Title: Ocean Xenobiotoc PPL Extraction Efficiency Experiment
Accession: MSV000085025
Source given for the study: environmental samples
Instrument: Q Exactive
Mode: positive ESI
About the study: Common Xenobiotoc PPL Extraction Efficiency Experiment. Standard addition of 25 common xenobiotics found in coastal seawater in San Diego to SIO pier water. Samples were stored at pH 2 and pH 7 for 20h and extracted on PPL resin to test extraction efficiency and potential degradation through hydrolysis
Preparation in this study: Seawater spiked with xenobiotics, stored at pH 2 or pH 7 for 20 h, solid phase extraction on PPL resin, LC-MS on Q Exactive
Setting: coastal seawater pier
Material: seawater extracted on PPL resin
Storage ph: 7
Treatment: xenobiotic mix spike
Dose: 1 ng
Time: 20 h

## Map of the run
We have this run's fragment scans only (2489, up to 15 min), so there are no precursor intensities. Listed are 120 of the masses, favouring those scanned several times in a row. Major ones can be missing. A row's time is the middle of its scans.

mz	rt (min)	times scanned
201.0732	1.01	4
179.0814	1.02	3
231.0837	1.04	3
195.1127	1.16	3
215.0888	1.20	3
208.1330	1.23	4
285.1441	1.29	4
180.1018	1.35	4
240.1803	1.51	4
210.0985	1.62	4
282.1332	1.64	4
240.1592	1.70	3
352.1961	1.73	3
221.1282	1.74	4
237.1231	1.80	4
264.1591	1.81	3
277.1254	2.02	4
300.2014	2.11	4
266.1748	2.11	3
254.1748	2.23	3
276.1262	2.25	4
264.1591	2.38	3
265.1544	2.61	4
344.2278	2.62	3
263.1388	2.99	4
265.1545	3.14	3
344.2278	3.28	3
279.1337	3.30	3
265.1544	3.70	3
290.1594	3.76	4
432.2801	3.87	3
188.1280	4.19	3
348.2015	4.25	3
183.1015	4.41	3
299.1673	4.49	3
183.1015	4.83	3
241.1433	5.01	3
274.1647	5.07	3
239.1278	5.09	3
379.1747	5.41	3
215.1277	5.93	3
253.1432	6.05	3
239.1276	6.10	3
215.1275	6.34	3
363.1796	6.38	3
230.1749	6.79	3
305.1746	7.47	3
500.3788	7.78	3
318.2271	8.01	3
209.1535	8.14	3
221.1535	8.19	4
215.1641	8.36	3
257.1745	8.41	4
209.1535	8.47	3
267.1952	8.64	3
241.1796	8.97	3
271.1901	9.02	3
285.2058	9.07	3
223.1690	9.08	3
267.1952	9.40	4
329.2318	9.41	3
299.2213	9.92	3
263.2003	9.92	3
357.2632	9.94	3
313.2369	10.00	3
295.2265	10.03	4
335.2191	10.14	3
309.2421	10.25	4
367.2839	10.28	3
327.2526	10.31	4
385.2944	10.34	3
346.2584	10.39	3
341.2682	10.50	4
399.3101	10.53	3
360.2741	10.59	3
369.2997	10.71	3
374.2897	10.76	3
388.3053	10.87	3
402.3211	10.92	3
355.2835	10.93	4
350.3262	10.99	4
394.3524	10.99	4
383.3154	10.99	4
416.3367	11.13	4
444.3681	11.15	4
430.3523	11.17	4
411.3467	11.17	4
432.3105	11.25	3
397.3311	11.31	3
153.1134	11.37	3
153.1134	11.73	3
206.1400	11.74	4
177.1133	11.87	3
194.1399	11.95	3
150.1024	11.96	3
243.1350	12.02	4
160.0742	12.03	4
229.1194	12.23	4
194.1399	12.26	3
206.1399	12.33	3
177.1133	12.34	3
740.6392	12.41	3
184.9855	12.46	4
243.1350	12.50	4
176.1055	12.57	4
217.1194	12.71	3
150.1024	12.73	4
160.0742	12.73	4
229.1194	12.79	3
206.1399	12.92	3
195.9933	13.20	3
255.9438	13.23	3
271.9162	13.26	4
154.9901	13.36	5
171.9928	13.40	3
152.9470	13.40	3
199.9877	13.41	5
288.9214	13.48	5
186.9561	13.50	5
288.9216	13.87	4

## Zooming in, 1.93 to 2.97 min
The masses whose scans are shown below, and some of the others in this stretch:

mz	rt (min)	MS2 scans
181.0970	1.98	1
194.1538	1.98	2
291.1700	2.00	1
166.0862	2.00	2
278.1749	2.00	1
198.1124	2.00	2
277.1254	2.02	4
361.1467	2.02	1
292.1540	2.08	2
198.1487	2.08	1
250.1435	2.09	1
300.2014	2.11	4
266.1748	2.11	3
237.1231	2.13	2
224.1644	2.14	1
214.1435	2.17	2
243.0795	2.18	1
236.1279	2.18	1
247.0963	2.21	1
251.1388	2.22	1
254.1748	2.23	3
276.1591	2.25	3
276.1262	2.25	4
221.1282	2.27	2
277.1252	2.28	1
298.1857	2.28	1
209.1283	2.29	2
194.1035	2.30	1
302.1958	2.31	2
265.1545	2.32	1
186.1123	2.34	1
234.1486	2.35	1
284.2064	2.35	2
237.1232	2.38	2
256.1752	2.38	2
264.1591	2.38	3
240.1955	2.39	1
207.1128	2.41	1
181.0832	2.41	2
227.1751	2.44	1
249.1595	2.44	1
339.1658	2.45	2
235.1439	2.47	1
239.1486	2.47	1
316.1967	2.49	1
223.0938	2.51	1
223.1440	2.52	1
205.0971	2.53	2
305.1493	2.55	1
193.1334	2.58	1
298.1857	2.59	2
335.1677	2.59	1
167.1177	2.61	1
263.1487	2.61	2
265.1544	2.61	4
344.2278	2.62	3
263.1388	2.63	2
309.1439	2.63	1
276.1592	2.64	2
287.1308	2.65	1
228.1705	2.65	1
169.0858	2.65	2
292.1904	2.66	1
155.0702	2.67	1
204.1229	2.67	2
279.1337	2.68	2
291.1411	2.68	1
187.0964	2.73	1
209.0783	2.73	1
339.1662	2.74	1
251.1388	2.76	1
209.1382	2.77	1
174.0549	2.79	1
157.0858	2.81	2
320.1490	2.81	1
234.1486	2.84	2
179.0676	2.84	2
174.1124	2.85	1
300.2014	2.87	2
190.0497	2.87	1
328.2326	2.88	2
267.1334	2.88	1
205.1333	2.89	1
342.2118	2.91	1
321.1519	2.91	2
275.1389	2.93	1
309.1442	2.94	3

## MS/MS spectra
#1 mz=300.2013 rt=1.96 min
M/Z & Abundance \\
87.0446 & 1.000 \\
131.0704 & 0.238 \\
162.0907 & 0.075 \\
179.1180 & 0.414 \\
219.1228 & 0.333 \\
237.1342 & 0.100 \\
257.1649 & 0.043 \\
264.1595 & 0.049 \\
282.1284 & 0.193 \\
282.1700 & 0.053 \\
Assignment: Tentatively Hexaethylene glycol, OCCOCCOCCOCCOCCOCCO (C12H26O7, [M+NH4]+).
Assigned peaks: 237.1342 C10H21O6+; 219.1228 C10H19O5+; 131.0704 C6H11O3+; 87.0446 C4H7O2+
Ranked candidates for C12H26O7 [M+NH4]+: Hexaethylene glycol, OCCOCCOCCOCCOCCOCCO (0.56); not listed (0.44)

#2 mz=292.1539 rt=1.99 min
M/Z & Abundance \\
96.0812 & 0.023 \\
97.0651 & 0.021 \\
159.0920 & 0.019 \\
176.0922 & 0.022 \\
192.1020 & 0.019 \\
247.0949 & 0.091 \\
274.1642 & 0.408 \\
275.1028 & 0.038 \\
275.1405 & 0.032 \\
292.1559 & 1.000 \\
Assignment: Ion formula C16H22NO4+; adduct and structure open. This scan alone may not settle the call.

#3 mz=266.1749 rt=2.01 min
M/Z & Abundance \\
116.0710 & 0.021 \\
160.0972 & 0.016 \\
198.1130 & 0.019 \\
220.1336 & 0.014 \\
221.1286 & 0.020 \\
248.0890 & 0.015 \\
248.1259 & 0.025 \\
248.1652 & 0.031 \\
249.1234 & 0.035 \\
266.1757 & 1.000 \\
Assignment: Likely formula C15H23NO3 ([M+H]+, ion C15H24NO3+).
Assigned peaks: 266.1757 C15H24NO3+ precursor; 248.1652 C15H22NO2+; 220.1336 C13H18NO2+; 198.1130 C10H16NO3+; 160.0972 C7H14NO3+; 116.0710 C5H10NO2+
Ranked candidates: Etilefrine pivalate, CCNCC(O)c1cccc(OC(=O)C(C)(C)C)c1 as [M+H]+ (0.07); Myxofacycline D, CC(C)CCCCC(O)c1cc(CCCC(=O)O)no1 as [M+H-H2O]+ (0.03); not listed (0.90)

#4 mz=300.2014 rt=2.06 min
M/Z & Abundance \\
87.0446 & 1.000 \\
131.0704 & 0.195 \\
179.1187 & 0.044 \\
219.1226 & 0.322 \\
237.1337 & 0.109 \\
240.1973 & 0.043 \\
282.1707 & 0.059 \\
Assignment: Tentatively Hexaethylene glycol, OCCOCCOCCOCCOCCOCCO (C12H26O7, [M+NH4]+).
Assigned peaks: 237.1337 C10H21O6+; 219.1226 C10H19O5+; 131.0704 C6H11O3+; 87.0446 C4H7O2+
Ranked candidates for C12H26O7 [M+NH4]+: Hexaethylene glycol, OCCOCCOCCOCCOCCOCCO (0.58); not listed (0.42)

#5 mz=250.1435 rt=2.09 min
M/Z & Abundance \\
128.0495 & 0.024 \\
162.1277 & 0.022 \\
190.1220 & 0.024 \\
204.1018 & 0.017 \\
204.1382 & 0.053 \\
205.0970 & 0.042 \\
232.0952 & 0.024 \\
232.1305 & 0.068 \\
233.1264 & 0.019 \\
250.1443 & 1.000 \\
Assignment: Ion formula C14H20NO3+; adduct and structure open.
Assigned peaks: 250.1443 C14H20NO3+ precursor; 204.1382 C13H18NO+; 204.1018 C12H14NO2+; 162.1277 C11H16N+; 128.0495 C9H6N+

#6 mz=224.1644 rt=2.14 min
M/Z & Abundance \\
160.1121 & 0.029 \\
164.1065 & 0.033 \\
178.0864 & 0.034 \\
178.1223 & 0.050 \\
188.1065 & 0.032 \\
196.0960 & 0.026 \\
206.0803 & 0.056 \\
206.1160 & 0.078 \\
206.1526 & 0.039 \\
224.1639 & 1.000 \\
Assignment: Best ion formula, uncertain: C13H22NO2+.

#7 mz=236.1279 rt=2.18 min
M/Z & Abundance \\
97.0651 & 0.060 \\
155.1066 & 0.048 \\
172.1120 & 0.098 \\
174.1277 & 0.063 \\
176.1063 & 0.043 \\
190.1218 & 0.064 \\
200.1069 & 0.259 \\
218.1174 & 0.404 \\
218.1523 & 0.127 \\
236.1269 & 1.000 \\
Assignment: Likely formula C13H17NO3 ([M+H]+, ion C13H18NO3+).
Assigned peaks: 236.1269 C13H18NO3+ precursor; 218.1174 C13H16NO2+; 200.1069 C13H14NO+; 174.1277 C12H16N+; 172.1120 C12H14N+; 155.1066 C9H15O2+; 97.0651 C6H9O+
Ranked candidates for C13H17NO3 [M+H]+: Virosine B, O=C1C=C2CC3C(O)CC2(O1)C1CCCCN31 (0.08); O=C1C=C2CC(O)C3CC2(O1)C1CCCCN31 (0.04); not listed (0.88)

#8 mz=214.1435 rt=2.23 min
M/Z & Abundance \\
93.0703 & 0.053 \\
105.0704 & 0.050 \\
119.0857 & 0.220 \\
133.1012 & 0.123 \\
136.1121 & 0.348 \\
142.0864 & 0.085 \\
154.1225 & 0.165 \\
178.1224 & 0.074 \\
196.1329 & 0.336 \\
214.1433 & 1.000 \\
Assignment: Ion formula C11H20NO3+; adduct and structure open.
Assigned peaks: 214.1433 C11H20NO3+ precursor; 196.1329 C11H18NO2+; 178.1224 C11H16NO+; 154.1225 C9H16NO+; 142.0864 C7H12NO2+; 136.1121 C9H14N+; 119.0857 C9H11+; 105.0704 C8H9+; 93.0703 C7H9+

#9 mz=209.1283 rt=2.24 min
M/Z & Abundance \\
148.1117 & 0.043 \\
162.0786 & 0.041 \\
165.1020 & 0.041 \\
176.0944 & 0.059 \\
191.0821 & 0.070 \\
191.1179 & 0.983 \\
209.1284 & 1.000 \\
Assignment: Ion formula C11H17N2O2+; adduct and structure open.
Assigned peaks: 209.1284 C11H17N2O2+ precursor; 191.1179 C11H15N2O+; 165.1020 C9H13N2O+; 148.1117 C10H14N+

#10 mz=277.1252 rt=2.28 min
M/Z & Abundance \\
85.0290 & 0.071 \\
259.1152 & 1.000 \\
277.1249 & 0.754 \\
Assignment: Losses from the precursor: H2O to 259.1152. Formula candidates: C16H21O2S+, score 0.87. The first would be C16H20O2S as [M+H]+. If C16H21O2S+: fragments: 259.1152 C16H19OS+, 85.0290 C4H5O2+.

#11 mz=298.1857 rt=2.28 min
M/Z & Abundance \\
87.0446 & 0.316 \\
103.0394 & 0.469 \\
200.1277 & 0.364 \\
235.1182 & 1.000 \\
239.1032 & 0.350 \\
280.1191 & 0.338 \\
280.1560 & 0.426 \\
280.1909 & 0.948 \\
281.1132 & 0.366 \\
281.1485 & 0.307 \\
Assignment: Ion formula C12H28NO7+; adduct and structure open. This scan alone may not settle the call.
Assigned peaks: 235.1182 C10H19O6+; 200.1277 C10H18NO3+; 103.0394 C4H7O3+; 87.0446 C4H7O2+

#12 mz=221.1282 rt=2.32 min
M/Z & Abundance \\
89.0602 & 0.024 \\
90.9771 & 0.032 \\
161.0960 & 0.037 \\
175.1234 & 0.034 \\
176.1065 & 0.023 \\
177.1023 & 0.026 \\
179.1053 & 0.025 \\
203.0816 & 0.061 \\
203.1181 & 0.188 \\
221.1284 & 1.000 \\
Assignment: Ion formula C12H17N2O2+; adduct and structure open.
Assigned peaks: 221.1284 C12H17N2O2+ precursor; 203.1181 C12H15N2O+; 177.1023 C10H13N2O+; 176.1065 C11H14NO+; 175.1234 C11H15N2+; 161.0960 C11H13O+

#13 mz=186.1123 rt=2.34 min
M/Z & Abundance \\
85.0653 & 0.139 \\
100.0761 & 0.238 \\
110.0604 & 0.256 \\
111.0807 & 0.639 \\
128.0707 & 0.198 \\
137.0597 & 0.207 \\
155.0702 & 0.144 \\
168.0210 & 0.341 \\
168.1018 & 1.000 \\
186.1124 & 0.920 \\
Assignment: Ion formula C9H16NO3+; adduct and structure open.
Assigned peaks: 186.1124 C9H16NO3+ precursor; 168.1018 C9H14NO2+; 155.0702 C8H11O3+; 137.0597 C8H9O2+; 128.0707 C6H10NO2+; 111.0807 C7H11O+; 110.0604 C6H8NO+; 100.0761 C5H10NO+; 85.0653 C5H9O+

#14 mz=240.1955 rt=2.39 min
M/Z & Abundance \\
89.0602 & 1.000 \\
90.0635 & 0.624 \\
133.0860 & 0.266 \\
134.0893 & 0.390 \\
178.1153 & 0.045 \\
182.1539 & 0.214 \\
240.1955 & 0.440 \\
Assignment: By mass alone: 89.0602 C4H9O2+. Commonly read as 89.0602 (polyethylene glycol unit), though other structures fit.

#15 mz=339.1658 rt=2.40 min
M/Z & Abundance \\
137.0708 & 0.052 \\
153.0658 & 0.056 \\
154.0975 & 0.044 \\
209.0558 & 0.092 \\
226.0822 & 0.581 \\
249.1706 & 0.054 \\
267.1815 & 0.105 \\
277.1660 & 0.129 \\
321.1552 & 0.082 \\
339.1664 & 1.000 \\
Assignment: Best ion formula, uncertain: C15H23N4O5+.
Assigned peaks: 339.1664 C15H23N4O5+ precursor; 277.1660 C14H21N4O2+; 267.1815 C13H23N4O2+; 249.1706 C13H21N4O+; 226.0822 C9H12N3O4+; 209.0558 C9H9N2O4+; 154.0975 C7H12N3O+; 153.0658 C7H9N2O2+; 137.0708 C7H9N2O+

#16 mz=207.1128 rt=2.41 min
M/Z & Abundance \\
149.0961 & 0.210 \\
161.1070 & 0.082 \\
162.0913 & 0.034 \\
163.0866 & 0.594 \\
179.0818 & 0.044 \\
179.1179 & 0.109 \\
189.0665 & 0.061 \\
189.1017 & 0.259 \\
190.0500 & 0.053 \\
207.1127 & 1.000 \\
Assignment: Ion formula C11H15N2O2+; adduct and structure open. This scan alone may not settle the call.
Assigned peaks: 207.1127 C11H15N2O2+ precursor; 189.1017 C11H13N2O+; 179.1179 C10H15N2O+; 179.0818 C9H11N2O2+; 163.0866 C9H11N2O+; 162.0913 C10H12NO+; 161.1070 C10H13N2+; 149.0961 C10H13O+

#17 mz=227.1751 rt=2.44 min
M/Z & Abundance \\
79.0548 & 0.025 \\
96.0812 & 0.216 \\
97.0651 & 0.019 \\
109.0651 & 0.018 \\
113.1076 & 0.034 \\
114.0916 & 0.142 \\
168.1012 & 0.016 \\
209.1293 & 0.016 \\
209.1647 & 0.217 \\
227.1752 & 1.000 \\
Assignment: Ion formula C12H23N2O2+; adduct and structure open.
Assigned peaks: 227.1752 C12H23N2O2+ precursor; 209.1647 C12H21N2O+; 114.0916 C6H12NO+; 113.1076 C6H13N2+; 109.0651 C7H9O+; 97.0651 C6H9O+; 96.0812 C6H10N+; 79.0548 C6H7+

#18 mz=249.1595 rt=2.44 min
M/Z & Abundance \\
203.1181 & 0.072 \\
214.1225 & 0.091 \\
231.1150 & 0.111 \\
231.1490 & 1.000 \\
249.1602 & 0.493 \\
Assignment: Likely formula C14H20N2O2 ([M+H]+, ion C14H21N2O2+).
Assigned peaks: 249.1602 C14H21N2O2+ precursor; 231.1490 C14H19N2O+; 214.1225 C14H16NO+; 203.1181 C12H15N2O+

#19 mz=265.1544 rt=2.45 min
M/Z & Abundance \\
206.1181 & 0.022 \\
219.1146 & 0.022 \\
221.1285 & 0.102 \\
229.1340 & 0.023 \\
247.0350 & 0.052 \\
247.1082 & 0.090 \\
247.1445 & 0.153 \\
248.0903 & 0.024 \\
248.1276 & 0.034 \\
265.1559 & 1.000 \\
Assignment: Ion formula C14H21N2O3+; adduct and structure open.
Assigned peaks: 265.1559 C14H21N2O3+ precursor; 247.1445 C14H19N2O2+; 229.1340 C14H17N2O+; 221.1285 C12H17N2O2+; 206.1181 C12H16NO2+

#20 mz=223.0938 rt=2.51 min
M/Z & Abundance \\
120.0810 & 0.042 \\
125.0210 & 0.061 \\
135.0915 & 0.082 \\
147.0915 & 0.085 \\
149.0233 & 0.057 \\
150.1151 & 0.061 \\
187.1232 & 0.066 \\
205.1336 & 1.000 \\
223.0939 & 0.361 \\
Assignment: Best ion formula, uncertain: C10H16NaO4+. This scan alone may not settle the call.

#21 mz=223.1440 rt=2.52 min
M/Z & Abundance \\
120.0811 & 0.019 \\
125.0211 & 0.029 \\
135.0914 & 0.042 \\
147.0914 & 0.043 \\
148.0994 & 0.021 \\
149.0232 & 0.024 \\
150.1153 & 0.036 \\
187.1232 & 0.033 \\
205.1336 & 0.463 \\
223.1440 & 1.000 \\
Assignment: Ion formula C12H19N2O2+; adduct and structure open.
Assigned peaks: 223.1440 C12H19N2O2+ precursor; 205.1336 C12H17N2O+; 187.1232 C12H15N2+; 147.0914 C9H11N2+; 135.0914 C8H11N2+; 120.0811 C8H10N+

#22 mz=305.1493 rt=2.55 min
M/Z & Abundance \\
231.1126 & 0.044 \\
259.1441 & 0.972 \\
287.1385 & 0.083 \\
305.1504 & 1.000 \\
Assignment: Ion formula C16H21N2O4+; adduct and structure open.
Assigned peaks: 305.1504 C16H21N2O4+ precursor; 259.1441 C15H19N2O2+; 231.1126 C13H15N2O2+
Ranked candidates for C16H20N2O4 [M+H]+: O=C1CC2OCC=C3CN4CCC5(C(=O)O)C(N1)C2C3CC45 (0.06); CCC1=C(C=C2NC(=O)C(CCC(=O)O)=C2C)NC(=O)C1C (0.05); CCC1C(=O)NC(C=C2NC(=O)C(CCC(=O)O)=C2C)=C1C (0.04); not listed (0.85)

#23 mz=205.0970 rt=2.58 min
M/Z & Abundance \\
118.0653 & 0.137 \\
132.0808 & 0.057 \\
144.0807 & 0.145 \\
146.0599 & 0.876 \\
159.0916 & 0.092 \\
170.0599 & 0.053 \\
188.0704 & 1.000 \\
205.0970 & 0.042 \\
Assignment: Neutral formula C11H12N2O2 ([M+H]+); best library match Tryptophan, SMILES NC(Cc1c[nH]c2ccccc12)C(=O)O. The spectrum does not separate it from O=C(O)CNCc1c[nH]c2ccccc12. Class: Organoheterocyclic compounds / Indoles and derivatives.
Assigned peaks: 205.0970 C11H13N2O2+ precursor; 188.0704 C11H10NO2+; 170.0599 C11H8NO+; 159.0916 C10H11N2+; 146.0599 C9H8NO+; 144.0807 C10H10N+; 132.0808 C9H10N+; 118.0653 C8H8N+

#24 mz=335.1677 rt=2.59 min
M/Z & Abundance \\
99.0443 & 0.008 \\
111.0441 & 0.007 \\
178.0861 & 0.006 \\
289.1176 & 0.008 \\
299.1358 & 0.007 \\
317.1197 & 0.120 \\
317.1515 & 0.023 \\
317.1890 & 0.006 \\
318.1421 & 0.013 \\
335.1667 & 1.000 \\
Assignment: Losses from the precursor: NH3 to 318.1421. By mass alone: 111.0441 C6H7O2+, 99.0443 C5H7O2+.

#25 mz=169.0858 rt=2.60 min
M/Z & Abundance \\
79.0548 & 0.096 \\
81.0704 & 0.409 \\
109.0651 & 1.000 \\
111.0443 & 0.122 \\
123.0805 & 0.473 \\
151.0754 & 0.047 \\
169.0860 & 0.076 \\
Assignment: Ion formula C9H13O3+; adduct and structure open.
Assigned peaks: 169.0860 C9H13O3+ precursor; 151.0754 C9H11O2+; 111.0443 C6H7O2+; 109.0651 C7H9O+; 81.0704 C6H9+; 79.0548 C6H7+

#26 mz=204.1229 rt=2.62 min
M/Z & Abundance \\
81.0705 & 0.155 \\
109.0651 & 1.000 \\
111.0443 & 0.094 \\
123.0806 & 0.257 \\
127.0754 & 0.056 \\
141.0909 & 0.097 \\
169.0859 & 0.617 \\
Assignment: Ion formula C9H18NO4+; adduct and structure open. Likely class: Lactones.
Assigned peaks: 169.0859 C9H13O3+; 141.0909 C8H13O2+; 127.0754 C7H11O2+; 111.0443 C6H7O2+; 109.0651 C7H9O+; 81.0705 C6H9+

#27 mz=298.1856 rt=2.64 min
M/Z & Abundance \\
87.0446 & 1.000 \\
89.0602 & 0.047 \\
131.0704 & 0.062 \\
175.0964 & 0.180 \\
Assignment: Likely formula C12H24O7 ([M+NH4]+, ion C12H28NO7+).
Assigned peaks: 131.0704 C6H11O3+; 89.0602 C4H9O2+; 87.0446 C4H7O2+
Ranked candidates for C12H24O7 [M+NH4]+: O=CCOCCOCCOCCOCCOCCO (0.19); 1,4,7,10,13,16-hexaoxacyclooctadecan-2-ol, OC1COCCOCCOCCOCCOCCO1 (0.06); not listed (0.75)

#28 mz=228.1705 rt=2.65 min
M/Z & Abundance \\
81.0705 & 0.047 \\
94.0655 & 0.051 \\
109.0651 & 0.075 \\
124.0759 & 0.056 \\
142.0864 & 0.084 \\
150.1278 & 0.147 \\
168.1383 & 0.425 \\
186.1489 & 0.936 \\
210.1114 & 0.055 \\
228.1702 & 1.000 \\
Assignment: Best ion formula, uncertain: C11H22N3O2+.
Assigned peaks: 228.1702 C11H22N3O2+ precursor; 186.1489 C10H20NO2+; 168.1383 C10H18NO+; 150.1278 C10H16N+; 142.0864 C7H12NO2+; 124.0759 C7H10NO+; 109.0651 C7H9O+; 94.0655 C6H8N+; 81.0705 C6H9+

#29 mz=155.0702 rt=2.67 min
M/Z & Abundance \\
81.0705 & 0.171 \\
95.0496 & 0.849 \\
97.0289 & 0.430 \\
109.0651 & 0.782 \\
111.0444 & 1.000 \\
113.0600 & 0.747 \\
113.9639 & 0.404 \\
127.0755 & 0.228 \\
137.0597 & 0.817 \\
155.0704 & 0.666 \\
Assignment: Likely formula C8H10O3 ([M+H]+, ion C8H11O3+).
Assigned peaks: 155.0704 C8H11O3+ precursor; 137.0597 C8H9O2+; 127.0755 C7H11O2+; 113.0600 C6H9O2+; 111.0444 C6H7O2+; 109.0651 C7H9O+; 97.0289 C5H5O2+; 95.0496 C6H7O+; 81.0705 C6H9+

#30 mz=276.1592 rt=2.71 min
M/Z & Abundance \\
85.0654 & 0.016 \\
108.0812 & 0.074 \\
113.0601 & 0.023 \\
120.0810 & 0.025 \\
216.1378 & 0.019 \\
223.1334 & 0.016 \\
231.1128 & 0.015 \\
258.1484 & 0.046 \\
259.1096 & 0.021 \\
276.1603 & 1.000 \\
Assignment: Ion formula C16H22NO3+; adduct and structure open.
Assigned peaks: 276.1603 C16H22NO3+ precursor; 258.1484 C16H20NO2+; 223.1334 C13H19O3+; 216.1378 C14H18NO+; 120.0810 C8H10N+; 113.0601 C6H9O2+; 108.0812 C7H10N+; 85.0654 C5H9O+

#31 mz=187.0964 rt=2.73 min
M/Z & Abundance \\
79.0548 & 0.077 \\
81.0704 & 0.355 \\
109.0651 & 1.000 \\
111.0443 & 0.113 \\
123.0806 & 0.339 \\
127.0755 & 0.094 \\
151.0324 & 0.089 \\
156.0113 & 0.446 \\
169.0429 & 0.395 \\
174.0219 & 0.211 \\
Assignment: Likely formula C9H14O4 ([M+H]+, ion C9H15O4+).
Assigned peaks: 127.0755 C7H11O2+; 111.0443 C6H7O2+; 109.0651 C7H9O+; 81.0704 C6H9+; 79.0548 C6H7+

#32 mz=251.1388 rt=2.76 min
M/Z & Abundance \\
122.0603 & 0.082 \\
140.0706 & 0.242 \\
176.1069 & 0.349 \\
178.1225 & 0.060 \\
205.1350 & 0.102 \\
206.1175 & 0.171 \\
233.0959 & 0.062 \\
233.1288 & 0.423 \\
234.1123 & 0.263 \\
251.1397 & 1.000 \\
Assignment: Ion formula C13H19N2O3+; adduct and structure open.
Assigned peaks: 251.1397 C13H19N2O3+ precursor; 234.1123 C13H16NO3+; 233.1288 C13H17N2O2+; 206.1175 C12H16NO2+; 178.1225 C11H16NO+; 176.1069 C11H14NO+; 140.0706 C7H10NO2+; 122.0603 C7H8NO+

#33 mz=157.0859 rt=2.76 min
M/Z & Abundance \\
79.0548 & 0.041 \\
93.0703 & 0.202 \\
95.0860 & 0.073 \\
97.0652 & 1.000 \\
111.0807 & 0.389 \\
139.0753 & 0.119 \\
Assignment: Ion formula C8H13O3+; adduct and structure open. Likely class: Lactones.
Assigned peaks: 139.0753 C8H11O2+; 111.0807 C7H11O+; 97.0652 C6H9O+; 95.0860 C7H11+; 93.0703 C7H9+; 79.0548 C6H7+

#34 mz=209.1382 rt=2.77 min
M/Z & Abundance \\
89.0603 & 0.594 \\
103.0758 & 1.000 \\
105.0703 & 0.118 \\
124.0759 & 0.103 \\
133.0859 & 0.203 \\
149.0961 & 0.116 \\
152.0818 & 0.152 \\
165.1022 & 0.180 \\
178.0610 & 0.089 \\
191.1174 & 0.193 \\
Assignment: Likely formula C9H20O5 ([M+H]+, ion C9H21O5+).
Assigned peaks: 105.0703 C8H9+; 103.0758 C5H11O2+; 89.0603 C4H9O2+
Ranked candidates for C9H20O5 [M+H]+: COCCOCCOCCOCCO (0.44); not listed (0.56)

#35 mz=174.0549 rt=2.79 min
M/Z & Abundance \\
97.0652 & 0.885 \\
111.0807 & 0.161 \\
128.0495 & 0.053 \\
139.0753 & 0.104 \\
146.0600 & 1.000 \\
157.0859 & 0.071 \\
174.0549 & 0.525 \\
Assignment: Likely formula C10H7NO2 ([M+H]+, ion C10H8NO2+).

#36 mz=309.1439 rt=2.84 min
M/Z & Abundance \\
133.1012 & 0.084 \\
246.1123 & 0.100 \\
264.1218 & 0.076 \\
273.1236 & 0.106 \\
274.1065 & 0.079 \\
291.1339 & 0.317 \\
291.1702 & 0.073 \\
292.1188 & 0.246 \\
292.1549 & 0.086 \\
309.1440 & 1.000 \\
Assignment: Ion formula C15H21N2O5+; adduct and structure open.
Assigned peaks: 309.1440 C15H21N2O5+ precursor; 292.1188 C15H18NO5+; 291.1339 C15H19N2O4+; 273.1236 C15H17N2O3+; 246.1123 C14H16NO3+

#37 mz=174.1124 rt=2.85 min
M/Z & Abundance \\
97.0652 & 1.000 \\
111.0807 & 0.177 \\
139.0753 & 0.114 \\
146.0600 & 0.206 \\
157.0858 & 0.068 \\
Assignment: Likely formula C8H12O3 ([M+NH4]+, ion C8H16NO3+).
Assigned peaks: 157.0858 C8H13O3+; 139.0753 C8H11O2+; 111.0807 C7H11O+; 97.0652 C6H9O+

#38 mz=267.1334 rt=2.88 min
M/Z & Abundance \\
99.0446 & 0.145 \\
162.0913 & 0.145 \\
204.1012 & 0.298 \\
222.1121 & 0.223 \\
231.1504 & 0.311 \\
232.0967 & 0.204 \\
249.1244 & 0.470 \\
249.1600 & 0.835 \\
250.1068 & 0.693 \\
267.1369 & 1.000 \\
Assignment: Ion formula C13H19N2O4+; adduct and structure open.

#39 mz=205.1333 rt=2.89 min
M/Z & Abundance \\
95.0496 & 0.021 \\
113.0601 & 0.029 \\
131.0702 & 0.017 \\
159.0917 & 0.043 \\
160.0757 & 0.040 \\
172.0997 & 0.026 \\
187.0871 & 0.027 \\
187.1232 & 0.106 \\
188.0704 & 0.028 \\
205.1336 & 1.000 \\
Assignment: Ion formula C12H17N2O+; adduct and structure open.
Assigned peaks: 205.1336 C12H17N2O+ precursor; 187.1232 C12H15N2+; 172.0997 C11H12N2+•; 160.0757 C10H10NO+; 159.0917 C10H11N2+; 95.0496 C6H7O+

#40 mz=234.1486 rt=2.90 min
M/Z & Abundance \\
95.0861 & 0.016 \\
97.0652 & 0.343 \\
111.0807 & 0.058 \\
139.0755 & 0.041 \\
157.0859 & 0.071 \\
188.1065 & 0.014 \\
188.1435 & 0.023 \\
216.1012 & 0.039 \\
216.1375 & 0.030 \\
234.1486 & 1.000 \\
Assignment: Ion formula C14H20NO2+; adduct and structure open.
Assigned peaks: 234.1486 C14H20NO2+ precursor; 188.1435 C13H18N+; 188.1065 C12H14NO+; 139.0755 C8H11O2+; 111.0807 C7H11O+; 97.0652 C6H9O+; 95.0861 C7H11+

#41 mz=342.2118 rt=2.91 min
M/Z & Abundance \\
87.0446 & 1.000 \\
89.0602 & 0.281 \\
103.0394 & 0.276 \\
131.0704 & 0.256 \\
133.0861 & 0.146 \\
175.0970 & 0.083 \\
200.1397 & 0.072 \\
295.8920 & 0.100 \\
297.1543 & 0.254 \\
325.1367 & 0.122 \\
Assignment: Likely formula C14H28O8 ([M+NH4]+, ion C14H32NO8+).
Assigned peaks: 297.1543 C12H25O8+; 175.0970 C8H15O4+; 131.0704 C6H11O3+; 103.0394 C4H7O3+; 89.0602 C4H9O2+; 87.0446 C4H7O2+
Ranked candidates for C14H28O8 [M+NH4]+: CCOC(=O)COCCOCCOCCOCCOCCO (0.08); formylmethyl hexaethylene glycol, O=CCOCCOCCOCCOCCOCCOCCO (0.08); not listed (0.84)

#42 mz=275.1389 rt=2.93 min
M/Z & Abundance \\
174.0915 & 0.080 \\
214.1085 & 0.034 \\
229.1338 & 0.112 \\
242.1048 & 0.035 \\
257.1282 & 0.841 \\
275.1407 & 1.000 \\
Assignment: Ion formula C15H19N2O3+; adduct and structure open.
Assigned peaks: 275.1407 C15H19N2O3+ precursor; 257.1282 C15H17N2O2+; 229.1338 C14H17N2O+; 174.0915 C11H12NO+

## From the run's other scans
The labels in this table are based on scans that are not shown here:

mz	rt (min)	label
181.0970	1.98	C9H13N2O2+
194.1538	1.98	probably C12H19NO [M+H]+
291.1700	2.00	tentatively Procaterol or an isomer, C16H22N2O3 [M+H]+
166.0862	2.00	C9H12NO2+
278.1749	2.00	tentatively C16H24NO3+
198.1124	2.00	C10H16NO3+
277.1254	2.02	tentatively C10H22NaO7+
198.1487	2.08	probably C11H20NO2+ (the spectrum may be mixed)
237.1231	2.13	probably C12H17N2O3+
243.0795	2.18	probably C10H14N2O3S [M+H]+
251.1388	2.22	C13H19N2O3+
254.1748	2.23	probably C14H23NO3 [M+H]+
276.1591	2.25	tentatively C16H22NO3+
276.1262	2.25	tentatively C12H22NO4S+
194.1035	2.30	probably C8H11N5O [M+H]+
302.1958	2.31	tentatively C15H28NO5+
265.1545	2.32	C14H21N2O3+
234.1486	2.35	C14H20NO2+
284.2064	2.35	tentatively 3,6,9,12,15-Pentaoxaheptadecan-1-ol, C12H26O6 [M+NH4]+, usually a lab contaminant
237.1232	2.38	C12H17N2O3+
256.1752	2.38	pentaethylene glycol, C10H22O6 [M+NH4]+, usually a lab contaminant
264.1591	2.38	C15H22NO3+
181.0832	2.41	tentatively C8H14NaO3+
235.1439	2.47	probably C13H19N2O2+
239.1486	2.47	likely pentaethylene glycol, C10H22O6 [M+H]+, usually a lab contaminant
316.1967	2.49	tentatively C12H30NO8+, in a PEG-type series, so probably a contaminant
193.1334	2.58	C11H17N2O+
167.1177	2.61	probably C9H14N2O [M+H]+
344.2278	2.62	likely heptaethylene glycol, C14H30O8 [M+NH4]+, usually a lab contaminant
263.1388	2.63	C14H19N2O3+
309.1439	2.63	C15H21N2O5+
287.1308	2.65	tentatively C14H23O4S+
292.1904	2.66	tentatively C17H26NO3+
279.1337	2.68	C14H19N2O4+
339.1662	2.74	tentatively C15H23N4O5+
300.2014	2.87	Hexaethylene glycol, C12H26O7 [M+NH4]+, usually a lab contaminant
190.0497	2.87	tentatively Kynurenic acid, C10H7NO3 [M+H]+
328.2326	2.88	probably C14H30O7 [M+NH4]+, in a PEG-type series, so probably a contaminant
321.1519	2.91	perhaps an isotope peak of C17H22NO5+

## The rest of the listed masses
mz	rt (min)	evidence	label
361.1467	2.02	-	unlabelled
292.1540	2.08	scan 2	probably C16H22NO4+
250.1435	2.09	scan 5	C14H20NO3+
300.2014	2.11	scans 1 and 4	tentatively Hexaethylene glycol, C12H26O7 [M+NH4]+, usually a lab contaminant
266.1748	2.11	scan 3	probably C15H23NO3 [M+H]+
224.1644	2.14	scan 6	tentatively C13H22NO2+
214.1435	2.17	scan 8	C11H20NO3+
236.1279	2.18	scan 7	probably C13H17NO3 [M+H]+
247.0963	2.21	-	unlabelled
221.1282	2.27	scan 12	C12H17N2O2+
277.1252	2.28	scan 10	unlabelled
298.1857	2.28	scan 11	probably C12H28NO7+
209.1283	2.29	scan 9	C11H17N2O2+
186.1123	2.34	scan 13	C9H16NO3+
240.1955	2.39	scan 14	unlabelled
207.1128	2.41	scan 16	probably C11H15N2O2+
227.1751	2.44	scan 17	C12H23N2O2+
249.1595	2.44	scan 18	probably C14H20N2O2 [M+H]+
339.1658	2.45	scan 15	tentatively C15H23N4O5+
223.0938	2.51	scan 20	tentatively C10H16NaO4+
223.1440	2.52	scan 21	C12H19N2O2+
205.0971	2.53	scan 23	putatively Tryptophan or an isomer, C11H12N2O2 [M+H]+
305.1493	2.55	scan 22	C16H21N2O4+
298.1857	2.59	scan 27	probably C12H24O7 [M+NH4]+, in a PEG-type series, so probably a contaminant
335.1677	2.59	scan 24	unlabelled
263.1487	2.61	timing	probably [M+H-H2O]+ of the molecule that gives 298.1857 (C12H24O7), in a PEG-type series, so probably a contaminant
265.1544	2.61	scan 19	C14H21N2O3+
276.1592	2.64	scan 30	C16H22NO3+
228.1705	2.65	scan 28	tentatively C11H22N3O2+
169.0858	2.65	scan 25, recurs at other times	C9H13O3+ (perhaps background, or a peak's tail)
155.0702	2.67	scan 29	probably C8H10O3 [M+H]+
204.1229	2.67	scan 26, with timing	probably [M+NH4]+ of the molecule that gives 187.0964 (C9H14O4)
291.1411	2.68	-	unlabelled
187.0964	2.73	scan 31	probably C9H14O4 [M+H]+
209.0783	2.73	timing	probably [M+Na]+ of the molecule that gives 187.0964 (C9H14O4)
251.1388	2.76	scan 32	C13H19N2O3+
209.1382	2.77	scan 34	probably C9H20O5 [M+H]+
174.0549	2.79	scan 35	probably C10H7NO2 [M+H]+
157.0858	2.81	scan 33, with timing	probably [M+H]+ of the molecule that gives 174.1124 (C8H12O3)
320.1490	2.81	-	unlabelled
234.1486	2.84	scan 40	C14H20NO2+
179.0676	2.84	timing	probably [M+Na]+ of the molecule that gives 174.1124 (C8H12O3)
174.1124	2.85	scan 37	probably C8H12O3 [M+NH4]+
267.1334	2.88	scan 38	probably C13H19N2O4+
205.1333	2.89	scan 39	C12H17N2O+
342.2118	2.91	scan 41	probably C14H28O8 [M+NH4]+, in a PEG-type series, so probably a contaminant
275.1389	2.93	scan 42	C15H19N2O3+
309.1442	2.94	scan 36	C15H21N2O5+

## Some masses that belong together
- At 2.59 min, 2 masses probably come from one molecule, C12H24O7, in a PEG-type series, so probably a contaminant: 298.1857 [M+NH4]+ and 263.1487 [M+H-H2O]+.
- At 2.73 min, 3 masses probably come from one molecule, C9H14O4: 187.0964 [M+H]+, 209.0783 [M+Na]+ and 204.1229 [M+NH4]+.
- At 2.85 min, 3 masses probably come from one molecule, C8H12O3: 174.1124 [M+NH4]+, 157.0858 [M+H]+ and 179.0676 [M+Na]+.